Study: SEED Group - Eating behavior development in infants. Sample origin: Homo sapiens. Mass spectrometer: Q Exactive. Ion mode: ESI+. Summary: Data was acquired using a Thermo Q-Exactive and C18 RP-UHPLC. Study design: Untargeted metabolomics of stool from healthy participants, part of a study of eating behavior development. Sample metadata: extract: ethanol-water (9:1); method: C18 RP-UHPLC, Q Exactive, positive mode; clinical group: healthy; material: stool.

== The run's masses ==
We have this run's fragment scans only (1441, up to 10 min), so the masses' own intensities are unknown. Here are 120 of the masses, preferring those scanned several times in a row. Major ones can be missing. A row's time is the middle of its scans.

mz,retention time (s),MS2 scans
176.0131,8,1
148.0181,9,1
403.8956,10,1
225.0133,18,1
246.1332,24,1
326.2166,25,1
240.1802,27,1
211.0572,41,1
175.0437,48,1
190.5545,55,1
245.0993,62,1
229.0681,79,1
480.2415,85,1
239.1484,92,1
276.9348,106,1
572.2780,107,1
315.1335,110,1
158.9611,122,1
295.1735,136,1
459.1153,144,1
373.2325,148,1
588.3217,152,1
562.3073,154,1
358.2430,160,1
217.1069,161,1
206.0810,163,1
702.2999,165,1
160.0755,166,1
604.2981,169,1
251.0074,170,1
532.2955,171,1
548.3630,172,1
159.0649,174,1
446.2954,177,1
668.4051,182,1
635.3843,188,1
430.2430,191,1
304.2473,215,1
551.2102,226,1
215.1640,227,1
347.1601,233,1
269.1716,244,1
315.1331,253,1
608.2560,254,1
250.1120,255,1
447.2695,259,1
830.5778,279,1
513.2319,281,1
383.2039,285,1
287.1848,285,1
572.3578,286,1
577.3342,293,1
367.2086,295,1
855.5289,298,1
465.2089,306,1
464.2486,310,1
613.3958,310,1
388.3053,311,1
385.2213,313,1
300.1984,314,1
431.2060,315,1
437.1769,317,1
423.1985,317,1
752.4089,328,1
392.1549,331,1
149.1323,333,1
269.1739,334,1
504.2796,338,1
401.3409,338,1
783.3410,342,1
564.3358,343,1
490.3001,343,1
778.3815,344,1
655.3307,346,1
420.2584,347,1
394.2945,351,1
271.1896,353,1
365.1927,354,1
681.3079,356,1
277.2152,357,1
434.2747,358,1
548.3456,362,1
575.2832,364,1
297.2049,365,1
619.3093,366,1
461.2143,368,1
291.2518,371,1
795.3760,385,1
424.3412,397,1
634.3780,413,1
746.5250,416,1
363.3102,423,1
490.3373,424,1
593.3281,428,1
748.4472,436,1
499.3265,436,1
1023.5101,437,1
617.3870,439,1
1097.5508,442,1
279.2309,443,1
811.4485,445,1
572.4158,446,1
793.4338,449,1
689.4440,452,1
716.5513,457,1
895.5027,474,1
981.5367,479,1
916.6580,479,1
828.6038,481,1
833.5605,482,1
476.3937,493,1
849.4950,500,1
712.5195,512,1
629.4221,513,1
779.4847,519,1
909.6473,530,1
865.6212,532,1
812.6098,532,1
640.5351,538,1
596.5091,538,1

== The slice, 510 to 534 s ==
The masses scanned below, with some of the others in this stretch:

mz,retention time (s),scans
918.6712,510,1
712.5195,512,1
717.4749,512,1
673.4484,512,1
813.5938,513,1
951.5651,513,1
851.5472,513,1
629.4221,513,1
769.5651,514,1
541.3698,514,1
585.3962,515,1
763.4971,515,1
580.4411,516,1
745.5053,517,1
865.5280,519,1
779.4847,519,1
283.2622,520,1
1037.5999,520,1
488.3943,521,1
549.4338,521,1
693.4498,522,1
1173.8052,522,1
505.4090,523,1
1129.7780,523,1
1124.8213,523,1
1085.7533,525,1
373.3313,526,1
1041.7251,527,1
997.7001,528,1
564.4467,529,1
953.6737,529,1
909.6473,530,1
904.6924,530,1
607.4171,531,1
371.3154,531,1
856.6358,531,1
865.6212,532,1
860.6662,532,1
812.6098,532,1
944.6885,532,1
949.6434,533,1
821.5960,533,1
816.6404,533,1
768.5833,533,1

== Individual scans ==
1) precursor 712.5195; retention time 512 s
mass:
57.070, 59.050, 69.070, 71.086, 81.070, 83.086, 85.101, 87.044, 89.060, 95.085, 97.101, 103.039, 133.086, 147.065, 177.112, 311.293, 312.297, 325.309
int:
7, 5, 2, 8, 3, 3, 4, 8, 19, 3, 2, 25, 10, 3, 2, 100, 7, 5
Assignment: [M+NH4]+ of C36H70O12; probably CCCCCCCCCCCCCCCCCC(=O)OCCOCCOCCOCCOCCOCCOCCOCCOCC(=O)O or a near isomer. (p = 0.71). Likely class: Carboxylic acids and derivatives.
Peak formulas, by exact mass: 57.070: C4H9+; 59.050: C3H7O+; 71.086: C5H11+; 87.044: C4H7O2+; 89.060: C4H9O2+; 103.039: C4H7O3+; 311.293: C20H39O2+; 325.309: C21H41O2+

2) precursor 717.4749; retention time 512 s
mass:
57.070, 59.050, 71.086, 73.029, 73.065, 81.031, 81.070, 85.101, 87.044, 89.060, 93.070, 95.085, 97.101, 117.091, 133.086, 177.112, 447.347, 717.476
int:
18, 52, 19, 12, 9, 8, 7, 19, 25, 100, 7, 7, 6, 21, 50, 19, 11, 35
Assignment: Appears at about the same time as scan 1, and the two masses fit one molecule, C36H70O12, as [M+NH4]+ there and [M+Na]+ here. That would make the ion C36H70NaO12+.
Peak formulas, by exact mass: 57.070: C4H9+; 59.050: C3H7O+; 71.086: C5H11+; 73.029: C3H5O2+; 73.065: C4H9O+; 81.031: C3H6NaO+; 81.070: C6H9+; 85.101: C6H13+; 87.044: C4H7O2+; 89.060: C4H9O2+; 93.070: C7H9+; 95.085: C7H11+; 97.101: C7H13+; 117.091: C6H13O2+; 177.112: C8H17O4+; 717.476: C36H70NaO12+ precursor
Structure candidates for C36H70O12 [M+Na]+, most likely first: 35% CCCCCCCCCCCCCCCCCC(=O)OCCOCCOCCOCCOCCOCCOCCOCCOCC(=O)O; 65% other

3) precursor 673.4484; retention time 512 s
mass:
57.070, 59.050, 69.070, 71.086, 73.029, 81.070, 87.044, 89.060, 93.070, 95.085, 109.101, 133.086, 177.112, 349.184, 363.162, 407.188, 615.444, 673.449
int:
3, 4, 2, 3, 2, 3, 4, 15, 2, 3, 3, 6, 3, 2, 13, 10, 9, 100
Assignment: Tentatively CCCCCCCCCCCCCCCCCC(=O)OCCOCCOCCOCCOCCOCCOCCOCC(=O)O or a related isomer (C34H66O11, [M+Na]+). A better scan would help confirm this. (p = 0.70).
Peak formulas, by exact mass: 57.070: C4H9+; 59.050: C3H7O+; 69.070: C5H9+; 71.086: C5H11+; 73.029: C3H5O2+; 81.070: C6H9+; 87.044: C4H7O2+; 89.060: C4H9O2+; 93.070: C7H9+; 95.085: C7H11+; 109.101: C8H13+; 177.112: C8H17O4+; 349.184: C14H30NaO8+; 363.162: C14H28NaO9+; 407.188: C16H32NaO10+; 673.449: C34H66NaO11+ precursor

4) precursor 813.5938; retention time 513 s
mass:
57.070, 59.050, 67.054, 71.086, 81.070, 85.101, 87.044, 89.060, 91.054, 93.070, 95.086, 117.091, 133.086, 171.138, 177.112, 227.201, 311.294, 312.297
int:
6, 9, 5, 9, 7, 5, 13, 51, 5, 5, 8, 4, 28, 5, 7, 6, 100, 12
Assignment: Best ion formula, uncertain: C42H85O14+. Another ion of the same compound would help confirm this. (p = 0.58).
Peak formulas, by exact mass: 57.070: C4H9+; 59.050: C3H7O+; 67.054: C5H7+; 71.086: C5H11+; 81.070: C6H9+; 85.101: C6H13+; 87.044: C4H7O2+; 89.060: C4H9O2+; 91.054: C7H7+; 93.070: C7H9+; 95.086: C7H11+; 117.091: C6H13O2+; 171.138: C10H19O2+; 177.112: C8H17O4+; 227.201: C14H27O2+; 311.294: C20H39O2+

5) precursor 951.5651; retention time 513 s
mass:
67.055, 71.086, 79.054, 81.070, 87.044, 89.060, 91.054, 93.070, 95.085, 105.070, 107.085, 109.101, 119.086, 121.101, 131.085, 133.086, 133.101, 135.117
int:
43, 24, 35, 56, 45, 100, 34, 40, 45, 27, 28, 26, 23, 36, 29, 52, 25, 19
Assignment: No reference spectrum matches. Formula: undetermined. Small ions: 135.117 C10H15+, 131.085 C10H11+, 121.101 C9H13+, 119.086 C9H11+, 109.101 C8H13+, 107.085 C8H11+, 105.070 C8H9+, 95.085 C7H11+, 93.070 C7H9+, 91.054 C7H7+, 89.060 C4H9O2+, 87.044 C4H7O2+, 81.070 C6H9+, 79.054 C6H7+, 71.086 C5H11+, 67.055 C5H7+. Commonly read as 91.054 (benzyl or tropylium), 89.060 (polyethylene glycol unit), though other structures fit.

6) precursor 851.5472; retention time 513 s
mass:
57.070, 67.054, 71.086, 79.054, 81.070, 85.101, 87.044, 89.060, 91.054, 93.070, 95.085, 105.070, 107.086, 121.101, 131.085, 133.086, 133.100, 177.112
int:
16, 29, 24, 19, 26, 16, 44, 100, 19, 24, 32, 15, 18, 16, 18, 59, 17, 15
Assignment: Best ion formula, uncertain: C42H84KO14+. Another ion of the same compound would help confirm this. (p = 0.74).
Peak formulas, by exact mass: 57.070: C4H9+; 67.054: C5H7+; 71.086: C5H11+; 79.054: C6H7+; 81.070: C6H9+; 85.101: C6H13+; 87.044: C4H7O2+; 89.060: C4H9O2+; 91.054: C7H7+; 93.070: C7H9+; 95.085: C7H11+; 105.070: C8H9+; 107.086: C8H11+; 121.101: C9H13+; 131.085: C10H11+; 177.112: C8H17O4+

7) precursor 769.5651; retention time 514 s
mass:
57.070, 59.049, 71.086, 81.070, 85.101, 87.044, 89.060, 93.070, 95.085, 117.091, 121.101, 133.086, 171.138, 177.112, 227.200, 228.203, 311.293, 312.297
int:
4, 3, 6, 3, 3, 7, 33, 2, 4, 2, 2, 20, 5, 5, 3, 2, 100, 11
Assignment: Tentatively CCCCCCCCCCCCCCCCCC(=O)OCCOCCOCCOCCOCCOCCOCCOCCOCCOCCOCCO or a related isomer (C40H80O13, [M+H]+). (p = 0.66).
Peak formulas, by exact mass: 57.070: C4H9+; 71.086: C5H11+; 87.044: C4H7O2+; 89.060: C4H9O2+; 171.138: C10H19O2+; 177.112: C8H17O4+; 311.293: C20H39O2+

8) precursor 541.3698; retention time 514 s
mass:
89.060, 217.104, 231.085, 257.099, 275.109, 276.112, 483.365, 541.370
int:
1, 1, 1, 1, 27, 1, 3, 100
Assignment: [M+Na]+ of C28H54O8; probably CCCCCCCCCCCCCCCCCC(=O)OCCOCCOCCOCCOCC(=O)O or a near isomer. (p = 0.79). Likely class: Carboxylic acids and derivatives.
Peak formulas, by exact mass: 217.104: C8H18NaO5+; 275.109: C10H20NaO7+; 483.365: C26H52NaO6+ loss of C2H2O2; 541.370: C28H54NaO8+ precursor

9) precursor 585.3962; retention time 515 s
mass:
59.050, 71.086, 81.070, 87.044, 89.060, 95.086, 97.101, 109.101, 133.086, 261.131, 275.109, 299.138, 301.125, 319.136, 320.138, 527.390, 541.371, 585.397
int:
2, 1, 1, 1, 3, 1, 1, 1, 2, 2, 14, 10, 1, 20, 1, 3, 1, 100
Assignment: Tentatively CCCCCCCCCCCCCCCCCC(=O)OCCOCCOCCOCCOCCOCC(=O)O or a related isomer (C30H58O9, [M+Na]+). (p = 0.70). Likely class: Carboxylic acids and derivatives.
Peak formulas, by exact mass: 59.050: C3H7O+; 71.086: C5H11+; 81.070: C6H9+; 89.060: C4H9O2+; 95.086: C7H11+; 109.101: C8H13+; 261.131: C10H22NaO6+; 275.109: C10H20NaO7+; 301.125: C12H22NaO7+; 319.136: C12H24NaO8+; 527.390: C28H56NaO7+ loss of C2H2O2; 541.371: C28H54NaO8+ loss of C2H4O; 585.397: C30H58NaO9+ precursor

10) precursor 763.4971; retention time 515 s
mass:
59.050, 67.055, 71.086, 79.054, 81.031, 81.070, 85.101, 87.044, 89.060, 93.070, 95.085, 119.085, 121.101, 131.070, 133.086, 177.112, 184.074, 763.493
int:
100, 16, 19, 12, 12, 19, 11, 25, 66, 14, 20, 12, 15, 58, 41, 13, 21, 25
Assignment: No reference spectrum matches. Formula: undetermined. Small ions: 131.070 C6H11O3+, 121.101 C9H13+, 119.085 C9H11+, 95.085 C7H11+, 93.070 C7H9+, 89.060 C4H9O2+, 87.044 C4H7O2+, 85.101 C6H13+, 81.070 C6H9+, 79.054 C6H7+, 71.086 C5H11+, 67.055 C5H7+, 59.050 C3H7O+. Commonly read as 89.060 (polyethylene glycol unit), though other structures fit.

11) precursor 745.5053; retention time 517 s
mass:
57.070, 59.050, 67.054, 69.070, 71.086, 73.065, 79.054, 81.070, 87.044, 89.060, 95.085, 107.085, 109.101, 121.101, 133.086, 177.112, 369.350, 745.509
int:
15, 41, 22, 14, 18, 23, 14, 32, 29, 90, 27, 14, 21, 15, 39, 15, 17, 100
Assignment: C38H74NaO12+; most likely C38H74O12 as [M+Na]+. No structure assigned. Another ion of the same compound would help confirm this. (p = 0.85).
Peak formulas, by exact mass: 57.070: C4H9+; 59.050: C3H7O+; 67.054: C5H7+; 69.070: C5H9+; 71.086: C5H11+; 73.065: C4H9O+; 79.054: C6H7+; 81.070: C6H9+; 87.044: C4H7O2+; 89.060: C4H9O2+; 95.085: C7H11+; 107.085: C8H11+; 109.101: C8H13+; 121.101: C9H13+; 177.112: C8H17O4+; 745.509: C38H74NaO12+ precursor

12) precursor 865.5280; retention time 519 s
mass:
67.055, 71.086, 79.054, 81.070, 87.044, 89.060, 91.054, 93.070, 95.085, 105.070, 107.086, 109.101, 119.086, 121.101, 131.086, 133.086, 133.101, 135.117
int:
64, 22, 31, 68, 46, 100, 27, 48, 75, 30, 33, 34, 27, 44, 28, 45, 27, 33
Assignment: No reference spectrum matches. Formula: undetermined. Small ions: 135.117 C10H15+, 131.086 C10H11+, 121.101 C9H13+, 119.086 C9H11+, 109.101 C8H13+, 107.086 C8H11+, 105.070 C8H9+, 95.085 C7H11+, 93.070 C7H9+, 91.054 C7H7+, 89.060 C4H9O2+, 87.044 C4H7O2+, 81.070 C6H9+, 79.054 C6H7+, 71.086 C5H11+, 67.055 C5H7+. Commonly read as 91.054 (benzyl or tropylium), 89.060 (polyethylene glycol unit), though other structures fit.

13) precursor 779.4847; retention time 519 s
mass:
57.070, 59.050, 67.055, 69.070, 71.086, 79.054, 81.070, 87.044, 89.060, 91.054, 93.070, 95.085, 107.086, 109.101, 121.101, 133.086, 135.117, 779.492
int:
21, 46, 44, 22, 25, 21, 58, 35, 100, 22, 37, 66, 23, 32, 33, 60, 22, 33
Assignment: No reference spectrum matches. Formula: undetermined. Small ions: 135.117 C10H15+, 121.101 C9H13+, 109.101 C8H13+, 107.086 C8H11+, 95.085 C7H11+, 93.070 C7H9+, 91.054 C7H7+, 89.060 C4H9O2+, 87.044 C4H7O2+, 81.070 C6H9+, 79.054 C6H7+, 71.086 C5H11+, 69.070 C5H9+, 67.055 C5H7+, 59.050 C3H7O+, 57.070 C4H9+. Commonly read as 91.054 (benzyl or tropylium), 89.060 (polyethylene glycol unit), though other structures fit.

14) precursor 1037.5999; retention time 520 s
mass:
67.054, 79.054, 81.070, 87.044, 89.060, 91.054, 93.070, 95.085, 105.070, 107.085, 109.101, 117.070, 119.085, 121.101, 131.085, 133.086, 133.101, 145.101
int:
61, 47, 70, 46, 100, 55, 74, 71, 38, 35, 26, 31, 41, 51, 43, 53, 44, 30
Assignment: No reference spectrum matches. Formula: undetermined. Small ions: 145.101 C11H13+, 131.085 C10H11+, 121.101 C9H13+, 119.085 C9H11+, 117.070 C9H9+, 109.101 C8H13+, 107.085 C8H11+, 105.070 C8H9+, 95.085 C7H11+, 93.070 C7H9+, 91.054 C7H7+, 89.060 C4H9O2+, 87.044 C4H7O2+, 81.070 C6H9+, 79.054 C6H7+, 67.054 C5H7+. Commonly read as 91.054 (benzyl or tropylium), 89.060 (polyethylene glycol unit), though other structures fit.

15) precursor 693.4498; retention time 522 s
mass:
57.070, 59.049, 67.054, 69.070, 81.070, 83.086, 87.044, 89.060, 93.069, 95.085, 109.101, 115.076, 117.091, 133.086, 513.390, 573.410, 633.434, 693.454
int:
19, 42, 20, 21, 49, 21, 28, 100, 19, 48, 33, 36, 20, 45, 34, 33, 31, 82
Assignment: C37H66NaO10+; most likely C37H66O10 as [M+Na]+. No structure assigned. (p = 0.77).
Peak formulas, by exact mass: 57.070: C4H9+; 59.049: C3H7O+; 67.054: C5H7+; 69.070: C5H9+; 81.070: C6H9+; 83.086: C6H11+; 87.044: C4H7O2+; 93.069: C7H9+; 95.085: C7H11+; 109.101: C8H13+; 115.076: C6H11O2+; 117.091: C6H13O2+; 513.390: C31H54NaO4+; 573.410: C33H58NaO6+; 633.434: C35H62NaO8+ loss of C2H4O2; 693.454: C37H66NaO10+ precursor

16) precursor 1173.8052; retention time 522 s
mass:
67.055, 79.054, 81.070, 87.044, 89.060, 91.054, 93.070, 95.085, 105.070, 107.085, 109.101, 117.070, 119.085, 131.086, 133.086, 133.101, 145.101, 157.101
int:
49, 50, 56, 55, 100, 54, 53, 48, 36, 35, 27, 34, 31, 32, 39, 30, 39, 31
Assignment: C58H118NaO21+; most likely C58H118O21 as [M+Na]+. No structure assigned. Another ion of the same compound would help confirm this. (p = 0.73).
Peak formulas, by exact mass: 67.055: C5H7+; 79.054: C6H7+; 81.070: C6H9+; 87.044: C4H7O2+; 89.060: C4H9O2+; 91.054: C7H7+; 93.070: C7H9+; 95.085: C7H11+; 105.070: C8H9+; 107.085: C8H11+; 109.101: C8H13+; 117.070: C9H9+; 119.085: C9H11+; 131.086: C10H11+; 145.101: C11H13+; 157.101: C12H13+

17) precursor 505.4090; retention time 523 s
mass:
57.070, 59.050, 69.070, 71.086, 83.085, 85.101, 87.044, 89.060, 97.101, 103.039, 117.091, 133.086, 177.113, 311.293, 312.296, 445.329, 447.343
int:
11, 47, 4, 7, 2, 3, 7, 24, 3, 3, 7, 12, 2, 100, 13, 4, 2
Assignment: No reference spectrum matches. Formula candidates: C28H57O7+, score 0.84. The first would be C28H56O7 as [M+H]+. Under C28H57O7+: assigned product ions: 311.293 C20H39O2+, 117.091 C6H13O2+, 87.044 C4H7O2+, 71.086 C5H11+, 59.050 C3H7O+, 57.070 C4H9+.

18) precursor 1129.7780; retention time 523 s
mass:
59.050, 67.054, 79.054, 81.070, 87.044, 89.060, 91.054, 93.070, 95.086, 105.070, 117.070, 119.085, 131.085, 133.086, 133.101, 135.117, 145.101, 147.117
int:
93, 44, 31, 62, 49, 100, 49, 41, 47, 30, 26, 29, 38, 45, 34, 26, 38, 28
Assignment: C56H114NaO20+; most likely C56H114O20 as [M+Na]+. No structure assigned. Another ion of the same compound would help confirm this. (p = 0.73).
Peak formulas, by exact mass: 59.050: C3H7O+; 67.054: C5H7+; 79.054: C6H7+; 81.070: C6H9+; 87.044: C4H7O2+; 89.060: C4H9O2+; 91.054: C7H7+; 93.070: C7H9+; 95.086: C7H11+; 105.070: C8H9+; 117.070: C9H9+; 119.085: C9H11+; 131.085: C10H11+; 135.117: C10H15+; 145.101: C11H13+; 147.117: C11H15+

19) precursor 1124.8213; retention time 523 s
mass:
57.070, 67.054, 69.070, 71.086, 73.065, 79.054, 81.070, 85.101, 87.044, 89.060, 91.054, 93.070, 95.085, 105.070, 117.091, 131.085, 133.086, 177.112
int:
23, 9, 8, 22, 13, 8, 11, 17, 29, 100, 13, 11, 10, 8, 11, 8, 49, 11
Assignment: Appears at about the same time as scan 18, and together they fit one molecule, C56H114O20, as [M+Na]+ there and [M+NH4]+ here. That would make the ion C56H118NO20+.
Peak formulas, by exact mass: 57.070: C4H9+; 67.054: C5H7+; 69.070: C5H9+; 71.086: C5H11+; 73.065: C4H9O+; 79.054: C6H7+; 81.070: C6H9+; 85.101: C6H13+; 87.044: C4H7O2+; 89.060: C4H9O2+; 91.054: C7H7+; 93.070: C7H9+; 95.085: C7H11+; 105.070: C8H9+; 117.091: C6H13O2+; 131.085: C10H11+; 177.112: C8H17O4+
Structure candidates for C56H114O20 [M+NH4]+, most likely first: 30% CCCCCCCCCCCCCCCCCCOCCOCCOCCOCCOCCOCCOCCOCCOCCOCCOCCOCCOCCOCCOCCOCCOCCOCCOCCO; 70% other

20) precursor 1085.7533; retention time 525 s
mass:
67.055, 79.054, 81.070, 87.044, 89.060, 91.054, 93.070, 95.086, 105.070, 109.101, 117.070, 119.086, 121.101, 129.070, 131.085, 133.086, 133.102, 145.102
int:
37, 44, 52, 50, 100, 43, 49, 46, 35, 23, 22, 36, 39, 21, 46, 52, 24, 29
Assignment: Tentatively CCCCCCCCCCCCCCCCCCOCCOCCOCCOCCOCCOCCOCCOCCOCCOCCOCCOCCOCCOCCOCCOCCOCCOCCO or a related isomer (C54H110O19, [M+Na]+). (p = 0.51). Likely class: Organooxygen compounds. Another ion of the same compound would help confirm this.
Peak formulas, by exact mass: 67.055: C5H7+; 79.054: C6H7+; 81.070: C6H9+; 87.044: C4H7O2+; 89.060: C4H9O2+; 91.054: C7H7+; 93.070: C7H9+; 95.086: C7H11+; 105.070: C8H9+; 109.101: C8H13+; 117.070: C9H9+; 119.086: C9H11+; 121.101: C9H13+; 129.070: C10H9+; 131.085: C10H11+; 145.102: C11H13+

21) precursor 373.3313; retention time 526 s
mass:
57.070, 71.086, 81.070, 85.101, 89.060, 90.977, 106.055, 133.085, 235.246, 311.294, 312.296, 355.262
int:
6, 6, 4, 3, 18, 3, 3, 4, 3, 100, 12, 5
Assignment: [M+H]+ of C22H44O4; probably 2-(2-hydroxyethoxy)ethyl octadecanoate, CCCCCCCCCCCCCCCCCC(=O)OCCOCCO or a near isomer. (p = 0.74). Likely class: Fatty Acyls.
Peak formulas, by exact mass: 57.070: C4H9+; 71.086: C5H11+; 81.070: C6H9+; 311.294: C20H39O2+ loss of C2H6O2

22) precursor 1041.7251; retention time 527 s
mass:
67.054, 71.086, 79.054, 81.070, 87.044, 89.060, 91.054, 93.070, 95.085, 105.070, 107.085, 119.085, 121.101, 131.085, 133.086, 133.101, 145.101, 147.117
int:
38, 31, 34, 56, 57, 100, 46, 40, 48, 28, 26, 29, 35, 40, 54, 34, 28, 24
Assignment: C52H106NaO18+; most likely C52H106O18 as [M+Na]+. No structure assigned. Another ion of the same compound would help confirm this. (p = 0.75).
Peak formulas, by exact mass: 67.054: C5H7+; 71.086: C5H11+; 79.054: C6H7+; 81.070: C6H9+; 87.044: C4H7O2+; 89.060: C4H9O2+; 91.054: C7H7+; 93.070: C7H9+; 95.085: C7H11+; 105.070: C8H9+; 107.085: C8H11+; 119.085: C9H11+; 121.101: C9H13+; 131.085: C10H11+; 145.101: C11H13+; 147.117: C11H15+

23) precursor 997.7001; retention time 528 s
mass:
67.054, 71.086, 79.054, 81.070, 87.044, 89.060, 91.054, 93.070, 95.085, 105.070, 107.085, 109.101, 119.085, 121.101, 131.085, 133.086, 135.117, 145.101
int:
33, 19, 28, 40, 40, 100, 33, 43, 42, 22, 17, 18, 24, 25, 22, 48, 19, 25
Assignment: Tentatively CCCCCCCCCCCCCCCCCCOCCOCCOCCOCCOCCOCCOCCOCCOCCOCCOCCOCCOCCOCCOCCOCCO or a related isomer (C50H102O17, [M+Na]+). Another ion of the same compound would help confirm this. (p = 0.51).
Peak formulas, by exact mass: 67.054: C5H7+; 71.086: C5H11+; 79.054: C6H7+; 81.070: C6H9+; 87.044: C4H7O2+; 89.060: C4H9O2+; 91.054: C7H7+; 93.070: C7H9+; 95.085: C7H11+; 105.070: C8H9+; 107.085: C8H11+; 109.101: C8H13+; 119.085: C9H11+; 121.101: C9H13+; 131.085: C10H11+; 135.117: C10H15+; 145.101: C11H13+

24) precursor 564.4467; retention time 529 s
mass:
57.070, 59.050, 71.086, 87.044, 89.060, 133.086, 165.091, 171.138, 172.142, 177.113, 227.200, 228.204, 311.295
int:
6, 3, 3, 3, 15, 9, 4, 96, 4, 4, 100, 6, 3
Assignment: [M+NH4]+ of C30H58O8; probably CCCCCCCCCCCC(=O)OCCOCCOCCOCCOCCOC(=O)CCCCCCC or a near isomer. (p = 0.71). Likely class: Glycerolipids.
Peak formulas, by exact mass: 57.070: C4H9+; 171.138: C10H19O2+; 227.200: C14H27O2+

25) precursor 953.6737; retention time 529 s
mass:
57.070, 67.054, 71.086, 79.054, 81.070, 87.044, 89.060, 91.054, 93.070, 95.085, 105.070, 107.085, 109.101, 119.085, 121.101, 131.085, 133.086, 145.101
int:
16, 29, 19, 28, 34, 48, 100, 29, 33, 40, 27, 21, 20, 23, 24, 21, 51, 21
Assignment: C48H98NaO16+; most likely C48H98O16 as [M+Na]+. No structure assigned. Another ion of the same compound would help confirm this. (p = 0.76).
Peak formulas, by exact mass: 57.070: C4H9+; 67.054: C5H7+; 71.086: C5H11+; 79.054: C6H7+; 81.070: C6H9+; 87.044: C4H7O2+; 89.060: C4H9O2+; 91.054: C7H7+; 93.070: C7H9+; 95.085: C7H11+; 105.070: C8H9+; 107.085: C8H11+; 109.101: C8H13+; 119.085: C9H11+; 121.101: C9H13+; 131.085: C10H11+; 145.101: C11H13+

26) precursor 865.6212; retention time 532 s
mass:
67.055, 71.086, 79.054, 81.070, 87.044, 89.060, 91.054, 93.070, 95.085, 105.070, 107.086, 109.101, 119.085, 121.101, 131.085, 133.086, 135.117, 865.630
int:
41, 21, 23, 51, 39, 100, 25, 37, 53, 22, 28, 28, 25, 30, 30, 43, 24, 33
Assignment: C44H90NaO14+; most likely C44H90O14 as [M+Na]+. No structure assigned. Another ion of the same compound would help confirm this. (p = 0.81).
Peak formulas, by exact mass: 67.055: C5H7+; 71.086: C5H11+; 79.054: C6H7+; 81.070: C6H9+; 87.044: C4H7O2+; 89.060: C4H9O2+; 91.054: C7H7+; 93.070: C7H9+; 95.085: C7H11+; 105.070: C8H9+; 107.086: C8H11+; 109.101: C8H13+; 119.085: C9H11+; 121.101: C9H13+; 131.085: C10H11+; 135.117: C10H15+; 865.630: C44H90NaO14+ precursor

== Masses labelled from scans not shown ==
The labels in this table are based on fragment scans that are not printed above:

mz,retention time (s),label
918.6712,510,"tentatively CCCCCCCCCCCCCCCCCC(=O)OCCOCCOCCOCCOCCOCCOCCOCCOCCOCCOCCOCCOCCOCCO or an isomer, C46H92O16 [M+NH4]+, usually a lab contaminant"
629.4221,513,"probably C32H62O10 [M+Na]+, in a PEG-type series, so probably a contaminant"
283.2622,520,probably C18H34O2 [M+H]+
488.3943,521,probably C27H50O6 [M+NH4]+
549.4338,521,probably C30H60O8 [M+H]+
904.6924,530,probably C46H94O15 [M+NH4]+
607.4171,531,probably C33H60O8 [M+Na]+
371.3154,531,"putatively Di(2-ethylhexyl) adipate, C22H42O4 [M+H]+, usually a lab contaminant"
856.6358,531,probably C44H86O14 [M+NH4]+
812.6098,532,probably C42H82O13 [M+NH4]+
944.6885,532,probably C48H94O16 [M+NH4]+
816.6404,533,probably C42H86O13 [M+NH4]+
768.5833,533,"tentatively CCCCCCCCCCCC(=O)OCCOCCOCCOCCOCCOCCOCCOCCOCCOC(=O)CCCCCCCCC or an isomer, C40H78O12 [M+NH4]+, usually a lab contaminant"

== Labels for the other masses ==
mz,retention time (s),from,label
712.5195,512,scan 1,"likely CCCCCCCCCCCCCCCCCC(=O)OCCOCCOCCOCCOCCOCCOCCOCCOCC(=O)O or an isomer, C36H70O12 [M+NH4]+, usually a lab contaminant"
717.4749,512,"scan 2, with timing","probably [M+Na]+ of the molecule that gives 712.5195 (C36H70O12), usually a lab contaminant"
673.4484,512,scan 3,"tentatively CCCCCCCCCCCCCCCCCC(=O)OCCOCCOCCOCCOCCOCCOCCOCC(=O)O or an isomer, C34H66O11 [M+Na]+, usually a lab contaminant"
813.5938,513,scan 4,tentatively C42H85O14+
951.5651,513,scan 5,unknown
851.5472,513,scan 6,tentatively C42H84KO14+
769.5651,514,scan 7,"tentatively CCCCCCCCCCCCCCCCCC(=O)OCCOCCOCCOCCOCCOCCOCCOCCOCCOCCOCCO or an isomer, C40H80O13 [M+H]+, usually a lab contaminant"
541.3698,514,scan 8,"likely CCCCCCCCCCCCCCCCCC(=O)OCCOCCOCCOCCOCC(=O)O or an isomer, C28H54O8 [M+Na]+, usually a lab contaminant"
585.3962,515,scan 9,"tentatively CCCCCCCCCCCCCCCCCC(=O)OCCOCCOCCOCCOCCOCC(=O)O or an isomer, C30H58O9 [M+Na]+, usually a lab contaminant"
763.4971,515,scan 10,unknown
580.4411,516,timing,"probably [M+NH4]+ of the molecule that gives 585.3962 (C30H58O9), usually a lab contaminant"
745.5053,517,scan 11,probably C38H74O12 [M+Na]+
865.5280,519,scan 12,unknown
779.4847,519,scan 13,unknown
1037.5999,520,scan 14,unknown
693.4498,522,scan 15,probably C37H66O10 [M+Na]+
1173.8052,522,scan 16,"probably C58H118O21 [M+Na]+, in a PEG-type series, so probably a contaminant"
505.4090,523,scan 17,unknown
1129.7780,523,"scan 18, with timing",probably [M+Na]+ of the molecule that gives 1124.8213 (C56H114O20)
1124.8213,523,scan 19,probably C56H114O20 [M+NH4]+
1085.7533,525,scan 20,"tentatively CCCCCCCCCCCCCCCCCCOCCOCCOCCOCCOCCOCCOCCOCCOCCOCCOCCOCCOCCOCCOCCOCCOCCOCCO or an isomer, C54H110O19 [M+Na]+, usually a lab contaminant"
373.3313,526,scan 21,"likely 2-(2-hydroxyethoxy)ethyl octadecanoate or an isomer, C22H44O4 [M+H]+, usually a lab contaminant"
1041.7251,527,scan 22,"probably C52H106O18 [M+Na]+, in a PEG-type series, so probably a contaminant"
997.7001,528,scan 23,"tentatively CCCCCCCCCCCCCCCCCCOCCOCCOCCOCCOCCOCCOCCOCCOCCOCCOCCOCCOCCOCCOCCOCCO or an isomer, C50H102O17 [M+Na]+, usually a lab contaminant"
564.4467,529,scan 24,"likely CCCCCCCCCCCC(=O)OCCOCCOCCOCCOCCOC(=O)CCCCCCC or an isomer, C30H58O8 [M+NH4]+, usually a lab contaminant"
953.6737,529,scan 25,"probably C48H98O16 [M+Na]+, in a PEG-type series, so probably a contaminant"
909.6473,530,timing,probably [M+Na]+ of the molecule that gives 904.6924 (C46H94O15)
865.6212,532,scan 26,"probably C44H90O14 [M+Na]+, in a PEG-type series, so probably a contaminant"
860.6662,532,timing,"probably [M+NH4]+ of the molecule that gives 865.6212 (C44H90O14), in a PEG-type series, so probably a contaminant"
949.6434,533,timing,probably [M+Na]+ of the molecule that gives 944.6885 (C48H94O16)
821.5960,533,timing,probably [M+Na]+ of the molecule that gives 816.6404 (C42H86O13)

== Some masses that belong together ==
- At 512 s, 2 masses probably come from one molecule, likely CCCCCCCCCCCCCCCCCC(=O)OCCOCCOCCOCCOCCOCCOCCOCCOCC(=O)O or an isomer (C36H70O12), usually a lab contaminant: 712.5195 [M+NH4]+ and 717.4749 [M+Na]+.
- At 515 s, 2 masses probably come from one molecule, tentatively CCCCCCCCCCCCCCCCCC(=O)OCCOCCOCCOCCOCCOCC(=O)O or an isomer (C30H58O9), usually a lab contaminant: 585.3962 [M+Na]+ and 580.4411 [M+NH4]+.
- At 523 s, 2 masses probably come from one molecule, C56H114O20: 1124.8213 [M+NH4]+ and 1129.7780 [M+Na]+.
- At 530 s, 2 masses probably come from one molecule, C46H94O15: 904.6924 [M+NH4]+ and 909.6473 [M+Na]+.
- At 532 s, 2 masses probably come from one molecule, C44H90O14, in a PEG-type series, so probably a contaminant: 865.6212 [M+Na]+ and 860.6662 [M+NH4]+.
- At 532 s, 2 masses probably come from one molecule, C48H94O16: 944.6885 [M+NH4]+ and 949.6434 [M+Na]+.
- At 533 s, 2 masses probably come from one molecule, C42H86O13: 816.6404 [M+NH4]+ and 821.5960 [M+Na]+.